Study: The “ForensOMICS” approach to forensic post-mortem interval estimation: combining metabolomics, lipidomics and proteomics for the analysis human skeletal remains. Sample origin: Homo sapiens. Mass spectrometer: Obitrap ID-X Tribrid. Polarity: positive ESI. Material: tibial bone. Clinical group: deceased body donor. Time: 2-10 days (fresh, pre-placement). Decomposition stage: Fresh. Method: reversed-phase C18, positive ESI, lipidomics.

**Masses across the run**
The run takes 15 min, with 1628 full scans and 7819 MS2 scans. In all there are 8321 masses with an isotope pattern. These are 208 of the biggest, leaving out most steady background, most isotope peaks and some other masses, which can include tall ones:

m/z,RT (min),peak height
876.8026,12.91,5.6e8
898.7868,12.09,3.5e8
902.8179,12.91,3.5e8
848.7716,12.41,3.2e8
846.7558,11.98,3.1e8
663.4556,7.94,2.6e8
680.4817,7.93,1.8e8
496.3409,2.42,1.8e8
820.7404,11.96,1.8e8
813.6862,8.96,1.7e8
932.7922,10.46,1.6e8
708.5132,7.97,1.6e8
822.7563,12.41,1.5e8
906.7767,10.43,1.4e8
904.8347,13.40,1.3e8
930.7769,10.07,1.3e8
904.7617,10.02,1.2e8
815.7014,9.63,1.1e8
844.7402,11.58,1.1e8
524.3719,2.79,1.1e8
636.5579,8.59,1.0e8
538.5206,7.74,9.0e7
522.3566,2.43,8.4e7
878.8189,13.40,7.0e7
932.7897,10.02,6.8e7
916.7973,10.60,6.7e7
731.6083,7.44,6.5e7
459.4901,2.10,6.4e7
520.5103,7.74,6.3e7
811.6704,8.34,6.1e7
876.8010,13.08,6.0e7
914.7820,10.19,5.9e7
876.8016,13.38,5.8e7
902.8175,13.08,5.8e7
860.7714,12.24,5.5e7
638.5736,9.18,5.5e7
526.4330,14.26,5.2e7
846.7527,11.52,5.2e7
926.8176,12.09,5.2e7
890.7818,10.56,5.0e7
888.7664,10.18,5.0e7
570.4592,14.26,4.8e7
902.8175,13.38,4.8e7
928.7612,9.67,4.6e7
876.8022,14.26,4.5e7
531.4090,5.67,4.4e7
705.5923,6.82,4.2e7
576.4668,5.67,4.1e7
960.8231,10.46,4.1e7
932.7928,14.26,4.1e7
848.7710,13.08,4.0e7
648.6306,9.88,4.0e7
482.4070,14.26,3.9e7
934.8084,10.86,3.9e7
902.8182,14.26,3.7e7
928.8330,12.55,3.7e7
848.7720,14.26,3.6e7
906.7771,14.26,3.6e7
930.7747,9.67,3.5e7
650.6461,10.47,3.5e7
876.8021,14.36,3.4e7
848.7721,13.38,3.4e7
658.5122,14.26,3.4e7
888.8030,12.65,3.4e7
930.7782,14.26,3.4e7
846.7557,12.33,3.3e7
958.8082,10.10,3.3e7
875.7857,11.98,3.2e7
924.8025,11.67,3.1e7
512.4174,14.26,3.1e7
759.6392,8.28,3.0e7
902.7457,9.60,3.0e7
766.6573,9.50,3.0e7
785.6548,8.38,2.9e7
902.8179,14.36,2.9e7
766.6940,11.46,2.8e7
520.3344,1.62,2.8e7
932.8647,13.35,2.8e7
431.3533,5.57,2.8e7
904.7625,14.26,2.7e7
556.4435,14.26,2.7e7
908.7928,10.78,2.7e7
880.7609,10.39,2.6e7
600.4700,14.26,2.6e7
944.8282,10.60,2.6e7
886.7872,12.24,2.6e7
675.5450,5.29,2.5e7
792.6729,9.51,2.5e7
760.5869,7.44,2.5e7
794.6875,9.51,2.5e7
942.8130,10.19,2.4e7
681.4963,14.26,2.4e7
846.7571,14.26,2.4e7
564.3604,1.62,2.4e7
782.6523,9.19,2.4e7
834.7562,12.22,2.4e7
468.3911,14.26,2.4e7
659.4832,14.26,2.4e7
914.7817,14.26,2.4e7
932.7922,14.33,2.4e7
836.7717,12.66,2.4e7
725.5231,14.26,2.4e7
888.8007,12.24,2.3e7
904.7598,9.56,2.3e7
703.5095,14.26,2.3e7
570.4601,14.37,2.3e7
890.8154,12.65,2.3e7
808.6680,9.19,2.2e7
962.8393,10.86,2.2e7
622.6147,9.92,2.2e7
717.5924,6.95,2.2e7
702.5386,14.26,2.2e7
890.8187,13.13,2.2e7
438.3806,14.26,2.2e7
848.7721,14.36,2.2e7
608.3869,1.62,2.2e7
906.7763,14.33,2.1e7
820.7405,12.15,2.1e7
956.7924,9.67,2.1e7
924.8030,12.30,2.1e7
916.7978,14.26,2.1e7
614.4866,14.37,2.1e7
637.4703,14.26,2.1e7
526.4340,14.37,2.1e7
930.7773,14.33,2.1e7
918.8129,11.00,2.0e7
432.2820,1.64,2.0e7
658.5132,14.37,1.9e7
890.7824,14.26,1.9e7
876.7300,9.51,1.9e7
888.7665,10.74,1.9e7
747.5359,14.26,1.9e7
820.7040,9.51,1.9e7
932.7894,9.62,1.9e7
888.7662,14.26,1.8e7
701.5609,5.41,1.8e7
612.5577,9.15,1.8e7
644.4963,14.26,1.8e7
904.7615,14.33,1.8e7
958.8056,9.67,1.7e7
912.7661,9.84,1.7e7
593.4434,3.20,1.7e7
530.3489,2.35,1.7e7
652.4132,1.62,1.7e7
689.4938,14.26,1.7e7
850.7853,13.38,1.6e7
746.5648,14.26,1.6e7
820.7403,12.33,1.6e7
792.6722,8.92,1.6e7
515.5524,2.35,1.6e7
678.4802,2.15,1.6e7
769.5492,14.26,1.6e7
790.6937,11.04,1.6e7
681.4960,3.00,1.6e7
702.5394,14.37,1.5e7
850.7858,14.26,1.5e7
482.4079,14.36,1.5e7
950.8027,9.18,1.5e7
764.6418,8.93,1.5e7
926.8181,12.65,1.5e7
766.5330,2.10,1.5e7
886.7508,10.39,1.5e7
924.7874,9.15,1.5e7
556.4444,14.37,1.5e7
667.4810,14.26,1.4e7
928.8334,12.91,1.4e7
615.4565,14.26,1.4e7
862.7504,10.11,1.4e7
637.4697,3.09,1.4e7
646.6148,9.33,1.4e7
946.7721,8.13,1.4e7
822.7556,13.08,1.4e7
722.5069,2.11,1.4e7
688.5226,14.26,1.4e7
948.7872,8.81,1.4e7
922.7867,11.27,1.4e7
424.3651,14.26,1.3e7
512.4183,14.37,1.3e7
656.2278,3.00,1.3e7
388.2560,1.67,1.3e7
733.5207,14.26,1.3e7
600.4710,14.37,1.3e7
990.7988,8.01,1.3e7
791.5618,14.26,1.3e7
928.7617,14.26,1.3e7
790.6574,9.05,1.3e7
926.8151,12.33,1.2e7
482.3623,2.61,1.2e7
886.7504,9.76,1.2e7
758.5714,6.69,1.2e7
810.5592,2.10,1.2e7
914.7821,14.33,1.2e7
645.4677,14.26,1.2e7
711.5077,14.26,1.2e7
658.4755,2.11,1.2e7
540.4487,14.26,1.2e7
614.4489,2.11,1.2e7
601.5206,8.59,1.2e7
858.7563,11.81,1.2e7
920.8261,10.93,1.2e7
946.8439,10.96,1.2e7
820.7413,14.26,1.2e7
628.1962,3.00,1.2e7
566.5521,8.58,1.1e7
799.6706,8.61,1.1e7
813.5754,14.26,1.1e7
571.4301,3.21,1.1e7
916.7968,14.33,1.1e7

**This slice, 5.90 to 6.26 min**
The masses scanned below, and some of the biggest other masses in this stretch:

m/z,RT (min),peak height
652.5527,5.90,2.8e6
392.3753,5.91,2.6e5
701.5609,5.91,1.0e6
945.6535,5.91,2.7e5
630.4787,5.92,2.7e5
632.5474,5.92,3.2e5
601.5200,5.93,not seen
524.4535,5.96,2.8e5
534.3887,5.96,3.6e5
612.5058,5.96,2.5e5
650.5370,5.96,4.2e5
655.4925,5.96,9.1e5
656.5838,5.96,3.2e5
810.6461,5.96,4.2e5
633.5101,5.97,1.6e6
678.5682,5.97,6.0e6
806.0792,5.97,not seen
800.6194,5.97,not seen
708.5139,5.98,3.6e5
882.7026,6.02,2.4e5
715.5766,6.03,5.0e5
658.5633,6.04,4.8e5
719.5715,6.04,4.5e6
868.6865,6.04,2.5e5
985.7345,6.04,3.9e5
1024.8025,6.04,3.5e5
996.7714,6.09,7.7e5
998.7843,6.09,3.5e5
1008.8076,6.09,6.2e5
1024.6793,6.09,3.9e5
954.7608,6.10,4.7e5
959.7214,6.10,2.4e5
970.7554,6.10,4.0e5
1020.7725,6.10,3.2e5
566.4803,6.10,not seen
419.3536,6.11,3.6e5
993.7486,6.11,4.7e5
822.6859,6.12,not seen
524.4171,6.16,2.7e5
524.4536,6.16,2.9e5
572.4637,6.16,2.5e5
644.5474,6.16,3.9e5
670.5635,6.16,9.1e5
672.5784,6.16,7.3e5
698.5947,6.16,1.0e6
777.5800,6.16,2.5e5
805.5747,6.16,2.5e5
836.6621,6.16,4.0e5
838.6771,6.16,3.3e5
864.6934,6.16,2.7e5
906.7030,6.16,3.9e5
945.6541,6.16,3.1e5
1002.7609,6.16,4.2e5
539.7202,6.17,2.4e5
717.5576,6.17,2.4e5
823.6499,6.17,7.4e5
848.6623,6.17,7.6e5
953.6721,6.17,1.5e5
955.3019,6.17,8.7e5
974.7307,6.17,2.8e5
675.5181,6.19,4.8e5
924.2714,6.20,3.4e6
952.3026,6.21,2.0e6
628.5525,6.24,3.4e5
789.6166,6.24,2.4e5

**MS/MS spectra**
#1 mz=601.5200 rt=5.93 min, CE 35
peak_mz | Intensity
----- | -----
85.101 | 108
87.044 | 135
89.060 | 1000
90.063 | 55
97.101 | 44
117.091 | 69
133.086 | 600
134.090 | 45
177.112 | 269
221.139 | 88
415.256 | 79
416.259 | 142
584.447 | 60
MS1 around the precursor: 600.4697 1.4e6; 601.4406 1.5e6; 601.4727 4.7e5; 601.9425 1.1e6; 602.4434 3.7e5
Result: Small ions: 117.091 C6H13O2+, 89.060 C4H9O2+, 87.044 C4H7O2+, 85.101 C6H13+. Often a marker: 89.060 (polyethylene glycol unit); isomers are possible. Formula: undetermined. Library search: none.

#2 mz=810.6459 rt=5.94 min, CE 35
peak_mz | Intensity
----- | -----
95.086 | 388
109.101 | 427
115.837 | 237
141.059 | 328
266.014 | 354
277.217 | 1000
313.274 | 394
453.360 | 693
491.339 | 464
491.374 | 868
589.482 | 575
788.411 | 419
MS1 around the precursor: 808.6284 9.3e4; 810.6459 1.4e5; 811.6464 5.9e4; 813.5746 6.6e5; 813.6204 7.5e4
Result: Tentative composition C47H88NO9+.
Fragment ions: m/z 95.086 C7H11+ | m/z 109.101 C8H13+ | m/z 277.217 C18H29O2+ | m/z 313.274 C19H37O3+ | m/z 491.374 C30H51O5+ | m/z 589.482 C37H65O5+

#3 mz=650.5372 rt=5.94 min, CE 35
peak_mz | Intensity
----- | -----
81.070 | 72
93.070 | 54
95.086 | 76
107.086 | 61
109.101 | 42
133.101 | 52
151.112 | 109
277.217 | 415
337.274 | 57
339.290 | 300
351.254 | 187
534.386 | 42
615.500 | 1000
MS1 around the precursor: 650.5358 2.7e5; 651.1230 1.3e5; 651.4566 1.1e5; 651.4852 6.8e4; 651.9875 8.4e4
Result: Tentative composition C39H72NO6+.
Fragment ions: m/z 81.070 C6H9+ | m/z 93.070 C7H9+ | m/z 95.086 C7H11+ | m/z 107.086 C8H11+ | m/z 109.101 C8H13+ | m/z 151.112 C10H15O+ | m/z 277.217 C18H29O2+ | m/z 337.274 C21H37O3+ | m/z 339.290 C21H39O3+ | m/z 351.254 C21H35O4+ | m/z 615.500 C39H67O5+ loss of H2O + NH3

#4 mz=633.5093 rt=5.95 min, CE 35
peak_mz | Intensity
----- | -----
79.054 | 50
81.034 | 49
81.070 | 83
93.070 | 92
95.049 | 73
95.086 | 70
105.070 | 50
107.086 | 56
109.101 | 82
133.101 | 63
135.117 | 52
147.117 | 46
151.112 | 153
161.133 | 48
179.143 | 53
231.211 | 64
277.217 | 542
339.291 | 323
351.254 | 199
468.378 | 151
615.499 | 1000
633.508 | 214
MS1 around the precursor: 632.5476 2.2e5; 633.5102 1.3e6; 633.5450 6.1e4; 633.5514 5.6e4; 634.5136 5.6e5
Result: Comes out with scan 3, and together they fit one molecule, C39H68O6, as [M+NH4]+ there and [M+H]+ here. So this ion is probably C39H69O6+.
Fragment ions: m/z 79.054 C6H7+ | m/z 81.034 C5H5O+ | m/z 81.070 C6H9+ | m/z 93.070 C7H9+ | m/z 95.049 C6H7O+ | m/z 95.086 C7H11+ | m/z 105.070 C8H9+ | m/z 107.086 C8H11+ | m/z 109.101 C8H13+ | m/z 135.117 C10H15+ | m/z 147.117 C11H15+ | m/z 151.112 C10H15O+ | m/z 161.133 C12H17+ | m/z 179.143 C12H19O+ | m/z 231.211 C17H27+ | m/z 277.217 C18H29O2+ | m/z 339.291 C21H39O3+ | m/z 351.254 C21H35O4+ | m/z 615.499 C39H67O5+ loss of H2O | m/z 633.508 precursor

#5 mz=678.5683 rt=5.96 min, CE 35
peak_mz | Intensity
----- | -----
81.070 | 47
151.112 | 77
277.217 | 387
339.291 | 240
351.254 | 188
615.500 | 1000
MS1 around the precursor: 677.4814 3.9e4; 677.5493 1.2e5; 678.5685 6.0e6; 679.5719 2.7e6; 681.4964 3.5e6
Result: Ion C41H76NO6+, likely [M+NH4]+ of C41H72O6; structure open. Confidence 0.97.
Fragment ions: m/z 81.070 C6H9+ | m/z 151.112 C10H15O+ | m/z 277.217 C18H29O2+ | m/z 339.291 C21H39O3+ | m/z 351.254 C21H35O4+ | m/z 615.500 C39H67O5+

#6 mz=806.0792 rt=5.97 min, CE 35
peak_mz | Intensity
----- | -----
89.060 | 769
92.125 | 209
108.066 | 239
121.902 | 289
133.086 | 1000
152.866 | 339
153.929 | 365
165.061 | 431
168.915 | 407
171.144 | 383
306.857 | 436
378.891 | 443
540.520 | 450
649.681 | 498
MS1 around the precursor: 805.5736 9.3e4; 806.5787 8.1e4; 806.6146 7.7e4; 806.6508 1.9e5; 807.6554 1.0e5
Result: Tentatively Coenzyme a, CC(C)(COP(=O)(O)OP(=O)(O)OCC1OC(n2cnc3c(N)ncnc32)C(O)C1OP(=O)(O)O)C(O)C(=O)NCCC(=O)NCCS or a related isomer (C21H36N7O16P3S, [M+K]+). Confidence 0.55.
Chance of each structure for C21H36N7O16P3S [M+K]+: Coenzyme a, CC(C)(COP(=O)(O)OP(=O)(O)OCC1OC(n2cnc3c(N)ncnc32)C(O)C1OP(=O)(O)O)C(O)C(=O)NCCC(=O)NCCS (0.34) | something else (0.66)
Fragment ions: m/z 89.060 C4H9O2+ | m/z 108.066 C3H10NO3+

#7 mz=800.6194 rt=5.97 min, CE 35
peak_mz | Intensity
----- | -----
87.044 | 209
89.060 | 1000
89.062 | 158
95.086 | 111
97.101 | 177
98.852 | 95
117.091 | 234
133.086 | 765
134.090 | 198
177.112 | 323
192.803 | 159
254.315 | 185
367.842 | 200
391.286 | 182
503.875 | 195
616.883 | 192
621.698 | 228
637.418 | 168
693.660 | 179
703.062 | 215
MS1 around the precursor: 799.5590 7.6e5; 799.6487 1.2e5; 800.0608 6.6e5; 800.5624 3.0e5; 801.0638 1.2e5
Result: Small ions: 117.091 C6H13O2+, 97.101 C7H13+, 95.086 C7H11+, 89.060 C4H9O2+, 87.044 C4H7O2+. Often a marker: 89.060 (polyethylene glycol unit); isomers are possible. Formula: undetermined. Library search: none.

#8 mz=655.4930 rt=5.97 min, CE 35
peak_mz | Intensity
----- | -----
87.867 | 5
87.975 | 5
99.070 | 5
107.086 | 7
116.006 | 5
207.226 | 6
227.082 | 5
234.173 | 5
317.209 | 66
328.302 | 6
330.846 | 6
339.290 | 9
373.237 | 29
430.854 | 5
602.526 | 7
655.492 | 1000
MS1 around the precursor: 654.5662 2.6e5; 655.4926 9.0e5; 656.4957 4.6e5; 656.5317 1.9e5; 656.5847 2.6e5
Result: Elutes with scan 3, and together they fit one molecule, C39H68O6, as [M+NH4]+ there and [M+Na]+ here. That would make the ion C39H68NaO6+.
Fragment ions: m/z 107.086 C8H11+ | m/z 317.209 C18H30NaO3+ | m/z 339.290 C21H39O3+ | m/z 655.492 precursor

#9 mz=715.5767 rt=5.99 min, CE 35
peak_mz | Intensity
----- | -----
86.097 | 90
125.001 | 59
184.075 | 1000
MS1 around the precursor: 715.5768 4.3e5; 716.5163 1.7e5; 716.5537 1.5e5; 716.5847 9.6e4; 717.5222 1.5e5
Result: Likely the lipid SM 35:2;O2 (C40H79N2O6P, [M+H]+). Confidence 0.83.
Fragment ions: m/z 86.097 C5H12N+ | m/z 125.001 C2H6O4P+ | m/z 184.075 C12H10NO+

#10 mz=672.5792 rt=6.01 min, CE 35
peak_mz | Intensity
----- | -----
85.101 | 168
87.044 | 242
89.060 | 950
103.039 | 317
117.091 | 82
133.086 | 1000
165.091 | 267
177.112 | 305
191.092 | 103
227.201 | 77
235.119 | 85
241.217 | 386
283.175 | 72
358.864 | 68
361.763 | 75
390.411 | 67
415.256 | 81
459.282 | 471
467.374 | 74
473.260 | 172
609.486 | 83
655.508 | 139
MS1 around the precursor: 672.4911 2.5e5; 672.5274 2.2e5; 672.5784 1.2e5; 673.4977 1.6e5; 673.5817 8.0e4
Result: Tentative composition C39H78NO7+. The call may need more than this one scan. Confidence 0.66. The spectrum may be mixed.
Fragment ions: m/z 85.101 C6H13+ | m/z 87.044 C4H7O2+ | m/z 103.039 C4H7O3+ | m/z 117.091 C6H13O2+ | m/z 165.091 C10H13O2+ | m/z 191.092 C8H15O5+ | m/z 227.201 C14H27O2+ | m/z 241.217 C15H29O2+ | m/z 283.175 C12H27O7+

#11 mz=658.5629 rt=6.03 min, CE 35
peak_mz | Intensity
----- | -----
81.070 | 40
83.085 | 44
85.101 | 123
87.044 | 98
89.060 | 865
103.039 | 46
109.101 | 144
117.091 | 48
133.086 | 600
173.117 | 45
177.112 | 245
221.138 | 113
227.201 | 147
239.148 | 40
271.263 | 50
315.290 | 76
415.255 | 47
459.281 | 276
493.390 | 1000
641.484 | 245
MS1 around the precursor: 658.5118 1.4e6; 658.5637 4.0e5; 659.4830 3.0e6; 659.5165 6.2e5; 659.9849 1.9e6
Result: Small ions: 109.101 C8H13+, 89.060 C4H9O2+, 87.044 C4H7O2+, 85.101 C6H13+. Often a marker: 89.060 (polyethylene glycol unit); isomers are possible. Formula: undetermined. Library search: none. The spectrum may be mixed.

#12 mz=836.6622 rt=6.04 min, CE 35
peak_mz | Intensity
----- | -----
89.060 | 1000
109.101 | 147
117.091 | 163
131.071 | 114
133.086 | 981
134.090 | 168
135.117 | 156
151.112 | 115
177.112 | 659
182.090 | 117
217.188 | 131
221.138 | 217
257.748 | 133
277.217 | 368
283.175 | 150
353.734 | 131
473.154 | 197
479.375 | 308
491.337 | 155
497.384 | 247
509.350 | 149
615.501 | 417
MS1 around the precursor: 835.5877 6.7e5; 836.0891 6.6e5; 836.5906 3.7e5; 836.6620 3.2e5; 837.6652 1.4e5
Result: Small ions: 151.112 C10H15O+, 135.117 C10H15+, 131.071 C6H11O3+, 117.091 C6H13O2+, 109.101 C8H13+, 89.060 C4H9O2+. Often a marker: 89.060 (polyethylene glycol unit); isomers are possible. Formula: undetermined. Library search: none. The spectrum may be mixed.

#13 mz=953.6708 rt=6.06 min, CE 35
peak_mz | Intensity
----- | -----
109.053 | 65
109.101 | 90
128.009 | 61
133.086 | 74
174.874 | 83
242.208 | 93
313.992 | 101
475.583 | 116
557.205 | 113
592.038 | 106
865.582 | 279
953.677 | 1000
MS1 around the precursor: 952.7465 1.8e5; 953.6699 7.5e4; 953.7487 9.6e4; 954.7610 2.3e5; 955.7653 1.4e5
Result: Small ions: 109.101 C8H13+. Formula: undetermined. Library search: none. The spectrum may be mixed.

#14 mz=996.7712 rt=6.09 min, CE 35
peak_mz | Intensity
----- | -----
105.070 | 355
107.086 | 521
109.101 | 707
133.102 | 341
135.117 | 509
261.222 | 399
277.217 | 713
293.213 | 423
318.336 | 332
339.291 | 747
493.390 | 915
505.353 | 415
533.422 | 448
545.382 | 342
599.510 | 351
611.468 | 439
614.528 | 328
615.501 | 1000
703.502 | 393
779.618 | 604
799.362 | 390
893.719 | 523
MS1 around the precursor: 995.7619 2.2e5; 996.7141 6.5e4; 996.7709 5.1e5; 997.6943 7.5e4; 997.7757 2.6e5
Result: Small ions: 135.117 C10H15+, 109.101 C8H13+, 107.086 C8H11+, 105.070 C8H9+. Formula: undetermined. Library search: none.

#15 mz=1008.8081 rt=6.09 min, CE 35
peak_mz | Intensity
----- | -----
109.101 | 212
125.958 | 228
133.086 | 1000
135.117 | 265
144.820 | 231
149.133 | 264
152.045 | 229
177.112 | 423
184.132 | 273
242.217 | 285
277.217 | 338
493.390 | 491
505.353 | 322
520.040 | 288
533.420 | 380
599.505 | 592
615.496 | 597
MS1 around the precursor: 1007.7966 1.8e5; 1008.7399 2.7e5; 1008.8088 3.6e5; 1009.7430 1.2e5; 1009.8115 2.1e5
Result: Small ions: 149.133 C11H17+, 135.117 C10H15+, 109.101 C8H13+. Formula: undetermined. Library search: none.

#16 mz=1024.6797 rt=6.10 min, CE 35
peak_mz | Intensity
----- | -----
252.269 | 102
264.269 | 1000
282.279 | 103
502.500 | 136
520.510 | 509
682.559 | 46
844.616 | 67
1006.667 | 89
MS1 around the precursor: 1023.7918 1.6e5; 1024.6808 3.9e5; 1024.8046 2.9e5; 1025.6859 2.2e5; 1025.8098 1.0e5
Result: Ion C52H98NO18+, likely [M+H]+ of C52H97NO18; structure open. Confidence 0.98.
Chance of each structure for C52H97NO18 [M+H]+: CCCCCCCCCCCCCC=CC(O)C(COC1OC(CO)C(OC2OC(CO)C(OC3OC(CO)C(O)C(O)C3O)C(O)C2O)C(O)C1O)NC(=O)CCCCCCCCCCCCCCC (0.29) | iGb3Cer d18:1/16:0, CCCCCCCCCCCCCC=CC(O)C(COC1OC(CO)C(OC2OC(CO)C(O)C(OC3OC(CO)C(O)C(O)C3O)C2O)C(O)C1O)NC(=O)CCCCCCCCCCCCCCC (0.09) | CCCCCCCCCCCCCC=CC(O)C(COC1OC(COC2OC(COC3OC(CO)C(O)C(O)C3O)C(O)C(O)C2O)C(O)C(O)C1O)NC(=O)CCCCCCCCCCCCCCC (0.05) | something else (0.57)
Fragment ions: m/z 252.269 C17H34N+ | m/z 264.269 C18H34N+ | m/z 282.279 C18H36NO+ | m/z 502.500 C34H64NO+ | m/z 844.616 C46H86NO12+ | m/z 1006.667 C52H96NO17+ loss of H2O

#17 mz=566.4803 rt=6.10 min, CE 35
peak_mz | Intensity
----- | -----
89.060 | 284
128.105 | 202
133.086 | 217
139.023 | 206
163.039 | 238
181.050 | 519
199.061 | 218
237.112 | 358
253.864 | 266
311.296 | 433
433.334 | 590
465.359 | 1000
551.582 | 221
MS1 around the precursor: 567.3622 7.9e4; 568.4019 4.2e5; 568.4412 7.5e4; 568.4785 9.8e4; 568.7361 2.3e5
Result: Ion C34H64NO5+, likely [M+NH4]+ of C34H60O5; structure open. Confidence 0.75.
Fragment ions: m/z 163.039 C9H7O3+ | m/z 181.050 C9H9O4+ | m/z 199.061 C9H11O5+ | m/z 237.112 C13H17O4+ | m/z 311.296 C20H39O2+ | m/z 465.359 C28H49O5+

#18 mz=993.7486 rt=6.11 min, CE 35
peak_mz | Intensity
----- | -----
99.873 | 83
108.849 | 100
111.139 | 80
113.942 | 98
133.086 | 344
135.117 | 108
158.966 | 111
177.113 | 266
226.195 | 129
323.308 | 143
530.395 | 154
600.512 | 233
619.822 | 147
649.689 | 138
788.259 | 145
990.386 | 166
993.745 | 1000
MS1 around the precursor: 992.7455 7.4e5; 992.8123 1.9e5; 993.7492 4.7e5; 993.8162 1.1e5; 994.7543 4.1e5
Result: Small ions: 135.117 C10H15+. Formula: undetermined. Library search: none.

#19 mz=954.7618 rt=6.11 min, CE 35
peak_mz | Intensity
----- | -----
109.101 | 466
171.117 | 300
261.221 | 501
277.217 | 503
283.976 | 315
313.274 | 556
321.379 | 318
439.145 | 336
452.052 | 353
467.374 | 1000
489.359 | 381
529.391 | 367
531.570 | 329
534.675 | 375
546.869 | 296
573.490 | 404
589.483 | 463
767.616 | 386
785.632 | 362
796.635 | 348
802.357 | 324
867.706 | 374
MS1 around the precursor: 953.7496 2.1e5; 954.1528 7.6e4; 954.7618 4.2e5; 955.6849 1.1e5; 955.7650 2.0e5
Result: Small ions: 171.117 C13H15+, 109.101 C8H13+. Formula: undetermined. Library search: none.

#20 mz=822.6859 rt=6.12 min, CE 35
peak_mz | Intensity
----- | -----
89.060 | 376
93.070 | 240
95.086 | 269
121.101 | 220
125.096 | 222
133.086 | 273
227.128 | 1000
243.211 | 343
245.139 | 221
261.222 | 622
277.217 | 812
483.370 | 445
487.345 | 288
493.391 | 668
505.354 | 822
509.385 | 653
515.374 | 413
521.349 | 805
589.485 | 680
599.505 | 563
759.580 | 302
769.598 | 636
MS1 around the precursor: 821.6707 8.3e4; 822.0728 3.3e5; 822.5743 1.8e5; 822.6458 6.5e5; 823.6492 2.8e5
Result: Small ions: 125.096 C8H13O+, 121.101 C9H13+, 95.086 C7H11+, 93.070 C7H9+, 89.060 C4H9O2+. Often a marker: 89.060 (polyethylene glycol unit); isomers are possible. Formula: undetermined. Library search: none.

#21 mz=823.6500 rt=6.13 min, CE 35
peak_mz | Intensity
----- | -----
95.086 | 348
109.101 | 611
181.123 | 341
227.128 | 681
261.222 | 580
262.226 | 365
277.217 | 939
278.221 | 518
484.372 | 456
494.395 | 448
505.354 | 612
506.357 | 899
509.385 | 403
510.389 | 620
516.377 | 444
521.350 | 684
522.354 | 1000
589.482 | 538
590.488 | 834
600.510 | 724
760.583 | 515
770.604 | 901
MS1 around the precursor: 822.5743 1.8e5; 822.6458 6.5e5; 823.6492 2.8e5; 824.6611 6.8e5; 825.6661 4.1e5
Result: Small ions: 109.101 C8H13+, 95.086 C7H11+. Formula: undetermined. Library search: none.

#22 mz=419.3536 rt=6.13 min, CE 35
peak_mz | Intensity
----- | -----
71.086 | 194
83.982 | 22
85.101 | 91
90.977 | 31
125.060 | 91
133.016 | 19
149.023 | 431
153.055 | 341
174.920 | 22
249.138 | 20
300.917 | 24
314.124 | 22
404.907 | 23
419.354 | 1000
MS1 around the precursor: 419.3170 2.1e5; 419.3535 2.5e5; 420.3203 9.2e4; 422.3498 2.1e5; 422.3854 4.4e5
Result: Tentative composition C27H47O3+. The call may need more than this one scan. Confidence 0.60.
Chance of each structure for C27H46O3 [M+H]+: 7alpha,25-dihydroxycholesterol, CC(CCCC(C)(C)O)C1CCC2C3C(O)C=C4CC(O)CCC4(C)C3CCC12C (0.07) | cholestan-6-oxo-3,5-diol (LMST01010126), CC(C)CCCC(C)C1CCC2C3CC(=O)C4(O)CC(O)CCC4(C)C3CCC12C (0.06) | CC(C)CCCC(C)C1CCC2C3C=CC4(OO)CC(O)CCC4(C)C3CCC12C (0.03) | cholest-5-ene-3beta,7alpha,26-triol, CC(CO)CCCC(C)C1CCC2C3C(O)C=C4CC(O)CCC4(C)C3CCC12C (0.03) | CC(C)CCCC(C)C1CCC2C3C(O)C=C4CC(O)C(O)CC4(C)C3CCC12C (0.03) | something else (0.78)
Fragment ions: m/z 71.086 C5H11+ | m/z 85.101 C6H13+ | m/z 125.060 C7H9O2+ | m/z 153.055 C8H9O3+ | m/z 419.354 precursor

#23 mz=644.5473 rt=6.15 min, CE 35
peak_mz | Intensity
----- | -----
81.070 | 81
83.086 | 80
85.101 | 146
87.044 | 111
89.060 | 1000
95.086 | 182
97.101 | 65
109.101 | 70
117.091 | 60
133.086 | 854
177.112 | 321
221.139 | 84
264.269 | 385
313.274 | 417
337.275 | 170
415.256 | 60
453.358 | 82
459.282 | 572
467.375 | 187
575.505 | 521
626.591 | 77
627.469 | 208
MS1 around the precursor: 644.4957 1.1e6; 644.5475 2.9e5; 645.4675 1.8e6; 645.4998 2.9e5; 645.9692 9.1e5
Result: Tentative composition C37H74NO7+. Confidence 0.53. The spectrum may be mixed.
Fragment ions: m/z 81.070 C6H9+ | m/z 83.086 C6H11+ | m/z 85.101 C6H13+ | m/z 87.044 C4H7O2+ | m/z 95.086 C7H11+ | m/z 97.101 C7H13+ | m/z 109.101 C8H13+ | m/z 117.091 C6H13O2+ | m/z 264.269 C18H34N+ | m/z 313.274 C19H37O3+ | m/z 337.275 C21H37O3+

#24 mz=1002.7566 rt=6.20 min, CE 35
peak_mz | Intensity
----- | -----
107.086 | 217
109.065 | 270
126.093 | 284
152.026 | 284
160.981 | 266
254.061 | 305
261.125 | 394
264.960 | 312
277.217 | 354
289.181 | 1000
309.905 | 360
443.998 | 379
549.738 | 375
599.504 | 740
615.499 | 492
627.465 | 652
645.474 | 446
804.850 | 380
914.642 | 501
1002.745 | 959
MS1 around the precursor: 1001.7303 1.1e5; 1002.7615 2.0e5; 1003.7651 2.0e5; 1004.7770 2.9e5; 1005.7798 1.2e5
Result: Small ions: 109.065 C7H9O+, 107.086 C8H11+. Formula: undetermined. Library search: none.

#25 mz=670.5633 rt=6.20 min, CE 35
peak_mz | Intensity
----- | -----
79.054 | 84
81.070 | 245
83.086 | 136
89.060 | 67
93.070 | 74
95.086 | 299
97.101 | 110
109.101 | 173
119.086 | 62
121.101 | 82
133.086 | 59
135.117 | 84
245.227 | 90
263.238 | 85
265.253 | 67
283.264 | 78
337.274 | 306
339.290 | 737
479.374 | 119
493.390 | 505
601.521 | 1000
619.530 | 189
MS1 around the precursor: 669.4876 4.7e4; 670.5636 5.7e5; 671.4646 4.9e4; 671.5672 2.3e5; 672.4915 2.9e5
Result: Composition C39H76NO7+; not identified further. Confidence 0.91.
Fragment ions: m/z 79.054 C6H7+ | m/z 81.070 C6H9+ | m/z 83.086 C6H11+ | m/z 93.070 C7H9+ | m/z 95.086 C7H11+ | m/z 97.101 C7H13+ | m/z 109.101 C8H13+ | m/z 119.086 C9H11+ | m/z 121.101 C9H13+ | m/z 135.117 C10H15+ | m/z 245.227 C18H29+ | m/z 263.238 C18H31O+ | m/z 265.253 C18H33O+ | m/z 283.264 C18H35O2+ | m/z 337.274 C21H37O3+ | m/z 339.290 C21H39O3+

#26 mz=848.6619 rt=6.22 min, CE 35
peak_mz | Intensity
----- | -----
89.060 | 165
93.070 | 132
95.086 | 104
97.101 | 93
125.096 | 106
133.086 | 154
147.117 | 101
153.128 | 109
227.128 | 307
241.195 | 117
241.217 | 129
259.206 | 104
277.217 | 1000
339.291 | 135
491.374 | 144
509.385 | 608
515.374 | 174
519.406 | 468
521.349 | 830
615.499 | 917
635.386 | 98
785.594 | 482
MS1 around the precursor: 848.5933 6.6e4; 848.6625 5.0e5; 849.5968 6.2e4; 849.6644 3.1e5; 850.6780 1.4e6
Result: Tentative composition C50H90NO9+.
Fragment ions: m/z 93.070 C7H9+ | m/z 95.086 C7H11+ | m/z 97.101 C7H13+ | m/z 125.096 C8H13O+ | m/z 147.117 C11H15+ | m/z 153.128 C10H17O+ | m/z 227.128 C12H19O4+ | m/z 241.195 C18H25+ | m/z 241.217 C15H29O2+ | m/z 259.206 C18H27O+ | m/z 277.217 C18H29O2+ | m/z 339.291 C21H39O3+ | m/z 491.374 C30H51O5+ | m/z 509.385 C30H53O6+ | m/z 515.374 C32H51O5+ | m/z 519.406 C32H55O5+ | m/z 521.349 C30H49O7+ | m/z 615.499 C39H67O5+ | m/z 785.594 C48H81O8+

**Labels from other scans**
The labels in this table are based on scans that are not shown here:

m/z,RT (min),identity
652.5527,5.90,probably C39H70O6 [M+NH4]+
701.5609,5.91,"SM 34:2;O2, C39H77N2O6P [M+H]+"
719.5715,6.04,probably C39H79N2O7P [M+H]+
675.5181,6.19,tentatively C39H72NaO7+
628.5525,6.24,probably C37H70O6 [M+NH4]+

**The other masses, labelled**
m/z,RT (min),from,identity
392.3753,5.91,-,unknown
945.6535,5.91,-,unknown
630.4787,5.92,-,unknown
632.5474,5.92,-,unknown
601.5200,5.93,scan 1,unknown
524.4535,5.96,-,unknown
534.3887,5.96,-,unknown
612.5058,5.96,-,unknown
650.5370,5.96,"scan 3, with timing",probably [M+NH4]+ of the molecule that gives 633.5101 (tentatively C39H68O6)
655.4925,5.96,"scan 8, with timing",probably [M+Na]+ of the molecule that gives 633.5101 (tentatively C39H68O6)
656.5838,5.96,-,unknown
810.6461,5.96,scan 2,tentatively C47H88NO9+
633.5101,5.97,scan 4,"tentatively C39H69O6+, which with 655.4925 and 650.5370 fits [M+H]+ of C39H68O6"
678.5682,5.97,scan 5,probably C41H72O6 [M+NH4]+
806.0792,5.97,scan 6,"tentatively Coenzyme a or an isomer, C21H36N7O16P3S [M+K]+ (not in the survey scan, so doubtful)"
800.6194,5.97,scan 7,unknown
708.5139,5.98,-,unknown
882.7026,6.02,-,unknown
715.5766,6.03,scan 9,"likely SM 35:2;O2, C40H79N2O6P [M+H]+"
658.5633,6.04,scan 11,unknown
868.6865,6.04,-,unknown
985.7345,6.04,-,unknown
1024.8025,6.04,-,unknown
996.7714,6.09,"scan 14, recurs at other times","unknown (perhaps background, or a peak's tail)"
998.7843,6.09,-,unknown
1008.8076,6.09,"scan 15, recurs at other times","unknown (perhaps background, or a peak's tail)"
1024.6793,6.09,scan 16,probably C52H97NO18 [M+H]+
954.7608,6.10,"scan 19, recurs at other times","unknown (perhaps background, or a peak's tail)"
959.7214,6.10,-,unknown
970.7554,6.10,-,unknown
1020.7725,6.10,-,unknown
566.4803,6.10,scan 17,"probably C34H60O5 [M+NH4]+ (not in the survey scan, so doubtful)"
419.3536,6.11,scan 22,tentatively C27H47O3+
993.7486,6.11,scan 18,unknown
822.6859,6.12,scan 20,unknown
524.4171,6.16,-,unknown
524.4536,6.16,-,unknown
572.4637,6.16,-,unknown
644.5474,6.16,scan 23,tentatively C37H74NO7+ (the spectrum may be mixed)
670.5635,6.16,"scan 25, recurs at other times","C39H76NO7+ (perhaps background, or a peak's tail)"
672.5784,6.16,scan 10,tentatively C39H78NO7+ (the spectrum may be mixed)
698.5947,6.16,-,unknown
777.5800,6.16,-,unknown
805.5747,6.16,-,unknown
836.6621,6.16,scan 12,unknown
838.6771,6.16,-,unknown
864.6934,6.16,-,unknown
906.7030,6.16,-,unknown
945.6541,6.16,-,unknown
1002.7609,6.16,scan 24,unknown
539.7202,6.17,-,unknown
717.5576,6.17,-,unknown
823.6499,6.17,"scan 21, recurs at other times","unknown (perhaps background, or a peak's tail)"
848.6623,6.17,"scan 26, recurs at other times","tentatively C50H90NO9+ (perhaps background, or a peak's tail)"
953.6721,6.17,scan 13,unknown
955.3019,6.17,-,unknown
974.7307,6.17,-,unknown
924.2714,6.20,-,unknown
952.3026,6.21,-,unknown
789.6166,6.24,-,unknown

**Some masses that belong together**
- At 5.97 min, 3 masses probably come from one molecule, C39H68O6: 633.5101 [M+H]+, 655.4925 [M+Na]+ and 650.5370 [M+NH4]+.